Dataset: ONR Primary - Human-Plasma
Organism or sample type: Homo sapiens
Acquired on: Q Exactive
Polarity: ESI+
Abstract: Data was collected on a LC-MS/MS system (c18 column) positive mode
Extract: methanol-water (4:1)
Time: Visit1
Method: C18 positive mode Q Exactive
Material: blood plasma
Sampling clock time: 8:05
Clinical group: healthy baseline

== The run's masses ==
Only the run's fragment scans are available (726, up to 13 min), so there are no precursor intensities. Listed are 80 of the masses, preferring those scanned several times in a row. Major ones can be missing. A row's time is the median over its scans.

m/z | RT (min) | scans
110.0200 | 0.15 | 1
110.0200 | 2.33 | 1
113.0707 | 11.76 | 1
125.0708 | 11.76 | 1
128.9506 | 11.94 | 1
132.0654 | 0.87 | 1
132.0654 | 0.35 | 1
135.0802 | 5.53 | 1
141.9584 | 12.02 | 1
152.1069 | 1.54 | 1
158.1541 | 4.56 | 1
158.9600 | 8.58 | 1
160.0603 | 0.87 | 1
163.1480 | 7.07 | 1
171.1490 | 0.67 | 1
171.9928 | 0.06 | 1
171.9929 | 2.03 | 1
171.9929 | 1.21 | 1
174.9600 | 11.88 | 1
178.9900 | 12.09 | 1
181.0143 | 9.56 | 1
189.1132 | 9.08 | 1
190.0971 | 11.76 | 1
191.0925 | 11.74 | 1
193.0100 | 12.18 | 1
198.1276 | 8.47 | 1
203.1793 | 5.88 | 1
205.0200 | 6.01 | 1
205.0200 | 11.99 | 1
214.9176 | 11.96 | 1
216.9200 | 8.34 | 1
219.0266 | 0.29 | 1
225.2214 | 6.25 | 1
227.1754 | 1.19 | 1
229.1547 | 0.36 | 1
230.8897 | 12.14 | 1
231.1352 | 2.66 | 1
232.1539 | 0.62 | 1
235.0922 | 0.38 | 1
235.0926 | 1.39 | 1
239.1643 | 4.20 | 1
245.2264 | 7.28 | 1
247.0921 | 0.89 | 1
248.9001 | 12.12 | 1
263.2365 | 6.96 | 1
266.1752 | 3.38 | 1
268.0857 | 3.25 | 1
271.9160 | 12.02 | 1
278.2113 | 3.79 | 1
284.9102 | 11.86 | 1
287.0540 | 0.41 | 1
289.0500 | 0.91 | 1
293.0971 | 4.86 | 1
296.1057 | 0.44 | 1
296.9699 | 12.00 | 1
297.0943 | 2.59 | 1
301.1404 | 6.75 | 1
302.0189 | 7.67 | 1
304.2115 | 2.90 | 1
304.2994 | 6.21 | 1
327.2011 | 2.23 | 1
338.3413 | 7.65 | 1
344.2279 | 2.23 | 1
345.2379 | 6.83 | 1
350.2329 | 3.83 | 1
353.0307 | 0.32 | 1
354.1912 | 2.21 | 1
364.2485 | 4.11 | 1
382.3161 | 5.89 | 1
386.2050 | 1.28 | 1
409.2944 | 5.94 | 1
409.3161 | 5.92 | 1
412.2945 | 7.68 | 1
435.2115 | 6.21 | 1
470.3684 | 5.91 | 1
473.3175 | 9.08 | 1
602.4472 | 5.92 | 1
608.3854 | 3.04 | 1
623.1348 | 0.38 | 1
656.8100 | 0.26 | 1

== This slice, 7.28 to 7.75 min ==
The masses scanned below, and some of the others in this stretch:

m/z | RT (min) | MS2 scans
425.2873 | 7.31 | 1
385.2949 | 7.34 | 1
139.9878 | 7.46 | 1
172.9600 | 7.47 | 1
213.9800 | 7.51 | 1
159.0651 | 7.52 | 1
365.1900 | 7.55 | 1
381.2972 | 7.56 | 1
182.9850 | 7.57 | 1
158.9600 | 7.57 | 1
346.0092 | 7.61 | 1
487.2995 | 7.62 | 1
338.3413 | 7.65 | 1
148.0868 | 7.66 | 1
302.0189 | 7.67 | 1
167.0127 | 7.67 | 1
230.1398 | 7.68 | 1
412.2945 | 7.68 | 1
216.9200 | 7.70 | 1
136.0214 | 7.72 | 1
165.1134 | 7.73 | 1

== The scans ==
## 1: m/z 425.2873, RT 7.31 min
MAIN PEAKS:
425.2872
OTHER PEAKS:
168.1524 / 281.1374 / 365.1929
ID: The ion is C22H42NaO6+. Another ion of the same compound would help confirm this.

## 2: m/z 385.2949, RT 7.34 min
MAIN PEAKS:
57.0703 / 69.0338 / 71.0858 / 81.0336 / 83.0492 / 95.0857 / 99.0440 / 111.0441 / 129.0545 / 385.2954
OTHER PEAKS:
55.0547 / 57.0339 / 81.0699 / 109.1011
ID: Tentatively Span 40, CCCCCCCCCCCCCCCC(=O)OCC(O)C1OCC(O)C1O or a related isomer (C22H42O6, [M+H-H2O]+). Estimated probability 0.64. Likely class: Fatty Acyls.
Fragment ions: m/z 55.0547 C4H7+; m/z 57.0339 C3H5O+; m/z 57.0703 C4H9+; m/z 69.0338 C4H5O+; m/z 71.0858 C5H11+; m/z 81.0336 C5H5O+; m/z 81.0699 C6H9+; m/z 83.0492 C5H7O+; m/z 95.0857 C7H11+; m/z 99.0440 C5H7O2+; m/z 109.1011 C8H13+; m/z 111.0441 C6H7O2+; m/z 129.0545 C6H9O3+; m/z 385.2954 precursor

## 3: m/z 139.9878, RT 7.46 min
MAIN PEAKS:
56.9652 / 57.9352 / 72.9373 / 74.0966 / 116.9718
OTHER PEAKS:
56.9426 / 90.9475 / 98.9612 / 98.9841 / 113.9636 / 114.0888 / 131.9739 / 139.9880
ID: Likely inorganic or metal-containing ion. Estimated probability 0.80.

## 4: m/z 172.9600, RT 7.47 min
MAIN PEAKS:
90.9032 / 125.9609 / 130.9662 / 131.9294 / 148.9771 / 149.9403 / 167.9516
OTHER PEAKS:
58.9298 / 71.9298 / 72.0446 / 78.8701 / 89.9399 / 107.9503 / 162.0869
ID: Likely inorganic or metal-containing ion. Estimated probability 0.80.

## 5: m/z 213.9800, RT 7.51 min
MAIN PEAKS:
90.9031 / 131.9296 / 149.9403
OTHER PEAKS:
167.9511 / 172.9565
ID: Likely inorganic or metal-containing ion. Estimated probability 0.80.

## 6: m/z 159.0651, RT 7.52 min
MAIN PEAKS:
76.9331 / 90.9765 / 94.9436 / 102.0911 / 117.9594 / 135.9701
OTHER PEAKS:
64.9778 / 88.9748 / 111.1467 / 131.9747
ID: Likely inorganic or metal-containing ion. Estimated probability 0.80.

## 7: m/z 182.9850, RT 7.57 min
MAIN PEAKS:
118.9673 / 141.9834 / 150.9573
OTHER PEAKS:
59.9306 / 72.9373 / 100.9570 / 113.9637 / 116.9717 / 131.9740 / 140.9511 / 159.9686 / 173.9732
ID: Likely inorganic or metal-containing ion. Estimated probability 0.80.

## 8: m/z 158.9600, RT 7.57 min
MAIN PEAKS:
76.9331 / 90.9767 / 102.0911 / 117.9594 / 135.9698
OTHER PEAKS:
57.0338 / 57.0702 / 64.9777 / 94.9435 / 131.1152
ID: Likely inorganic or metal-containing ion. Estimated probability 0.80.

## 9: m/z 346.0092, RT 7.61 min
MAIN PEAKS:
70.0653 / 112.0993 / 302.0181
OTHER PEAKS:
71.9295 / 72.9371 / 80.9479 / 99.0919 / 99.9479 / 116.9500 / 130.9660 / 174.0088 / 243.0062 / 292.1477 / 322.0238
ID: Low-mass fragments fit 99.0919 C5H11N2+, 70.0653 C4H8N+. Commonly read as 70.0653 (proline immonium), though other structures fit.

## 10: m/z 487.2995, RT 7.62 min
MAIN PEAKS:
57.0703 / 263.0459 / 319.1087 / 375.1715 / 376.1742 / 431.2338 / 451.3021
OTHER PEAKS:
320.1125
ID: Tentatively CC(C)(C)c1cc2c(c(C(C)(C)C)c1)OP(=O)(O)Oc1c(cc(C(C)(C)C)cc1C(C)(C)C)C2 (C29H43O4P, [M+H]+). Estimated probability 0.52.
Candidates for C29H43O4P [M+H]+, with the chance of each: CC(C)(C)c1cc2c(c(C(C)(C)C)c1)OP(=O)(O)Oc1c(cc(C(C)(C)C)cc1C(C)(C)C)C2, p=0.52; CC(C)(C)c1ccc2c(C(C)(C)C)c1Cc1c(C(C)(C)C)ccc(c1C(C)(C)C)OP(=O)(O)O2, p=0.04; COP1(=O)Oc2c(cc(C(C)(C)C)cc2C(C)(C)C)-c2cc(C(C)(C)C)cc(C(C)(C)C)c2O1, p=0.04; CC(C)(C)c1cc2c(c(C(C)(C)C)c1)Cc1c(cc(C(C)(C)C)cc1C(C)(C)C)OP(=O)(O)O2, p=0.04; something else, p=0.36
Fragment ions: m/z 57.0703 C4H9+; m/z 263.0459 C13H12O4P+; m/z 319.1087 C17H20O4P+; m/z 375.1715 C21H28O4P+; m/z 431.2338 C25H36O4P+ (loss of C4H8)

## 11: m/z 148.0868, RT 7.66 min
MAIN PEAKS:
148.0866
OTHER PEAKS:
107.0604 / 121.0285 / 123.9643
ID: Ion formula probably C8H10N3+. Possibly formed in the source.

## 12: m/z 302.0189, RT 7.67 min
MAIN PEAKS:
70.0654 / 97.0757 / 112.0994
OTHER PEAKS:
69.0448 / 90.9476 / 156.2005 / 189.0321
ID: Low-mass fragments fit 97.0757 C5H9N2+, 70.0654 C4H8N+, 69.0448 C3H5N2+. Commonly read as 70.0654 (proline immonium), though other structures fit.

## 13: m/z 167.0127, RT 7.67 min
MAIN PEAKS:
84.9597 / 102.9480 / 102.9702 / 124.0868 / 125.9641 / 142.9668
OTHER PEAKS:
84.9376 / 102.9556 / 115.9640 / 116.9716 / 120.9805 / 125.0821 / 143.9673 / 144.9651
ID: Likely inorganic or metal-containing ion. Estimated probability 0.80.

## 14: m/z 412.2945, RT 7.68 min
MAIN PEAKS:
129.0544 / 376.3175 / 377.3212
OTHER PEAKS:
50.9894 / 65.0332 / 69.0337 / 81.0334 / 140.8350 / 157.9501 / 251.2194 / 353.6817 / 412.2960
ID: Precursor loses HCl to 376.3175. Low-mass fragments fit 129.0544 C6H9O3+, 81.0334 C5H5O+, 69.0337 C4H5O+.

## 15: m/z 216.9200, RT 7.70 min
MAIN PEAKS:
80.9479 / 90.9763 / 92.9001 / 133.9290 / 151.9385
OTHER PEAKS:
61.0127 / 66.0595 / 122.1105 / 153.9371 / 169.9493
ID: Likely inorganic or metal-containing ion. Estimated probability 0.80.

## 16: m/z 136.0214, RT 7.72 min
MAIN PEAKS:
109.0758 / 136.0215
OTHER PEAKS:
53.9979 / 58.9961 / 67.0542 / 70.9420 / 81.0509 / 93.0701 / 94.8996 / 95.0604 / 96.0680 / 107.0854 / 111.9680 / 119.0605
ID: Likely inorganic or metal-containing ion. A better scan would help confirm this. Estimated probability 0.78.

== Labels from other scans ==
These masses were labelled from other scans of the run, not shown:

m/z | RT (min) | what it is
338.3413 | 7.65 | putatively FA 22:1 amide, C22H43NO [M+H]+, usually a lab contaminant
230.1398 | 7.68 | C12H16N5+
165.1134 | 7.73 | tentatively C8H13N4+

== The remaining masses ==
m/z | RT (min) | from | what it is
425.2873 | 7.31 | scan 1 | probably C22H42NaO6+
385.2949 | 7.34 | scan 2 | tentatively Span 40 or an isomer, C22H42O6 [M+H-H2O]+, usually a lab contaminant
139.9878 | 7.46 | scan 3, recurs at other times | probably an inorganic or metal-containing ion (perhaps background, or a peak's tail)
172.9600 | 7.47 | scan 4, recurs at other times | probably an inorganic or metal-containing ion (perhaps background, or a peak's tail)
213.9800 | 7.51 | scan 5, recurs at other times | probably an inorganic or metal-containing ion (perhaps background, or a peak's tail)
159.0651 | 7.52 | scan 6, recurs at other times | probably an inorganic or metal-containing ion (perhaps background, or a peak's tail)
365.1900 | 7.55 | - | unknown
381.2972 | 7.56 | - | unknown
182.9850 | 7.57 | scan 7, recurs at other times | probably an inorganic or metal-containing ion (perhaps background, or a peak's tail)
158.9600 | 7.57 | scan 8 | probably an inorganic or metal-containing ion
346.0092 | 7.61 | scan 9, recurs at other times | unknown (perhaps background, or a peak's tail)
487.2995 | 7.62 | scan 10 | tentatively CC(C)(C)c1cc2c(c(C(C)(C)C)c1)OP(=O)(O)Oc1c(cc(C(C)(C)C)cc1C(C)(C)C)C2, C29H43O4P [M+H]+, usually a lab contaminant
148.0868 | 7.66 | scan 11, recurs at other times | tentatively C8H10N3+ (perhaps background, or a peak's tail)
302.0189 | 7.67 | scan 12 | unknown
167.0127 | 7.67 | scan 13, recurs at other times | probably an inorganic or metal-containing ion (perhaps background, or a peak's tail)
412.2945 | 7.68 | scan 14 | unknown
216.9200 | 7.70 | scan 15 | probably an inorganic or metal-containing ion
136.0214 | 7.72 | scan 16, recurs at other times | probably an inorganic or metal-containing ion (perhaps background, or a peak's tail)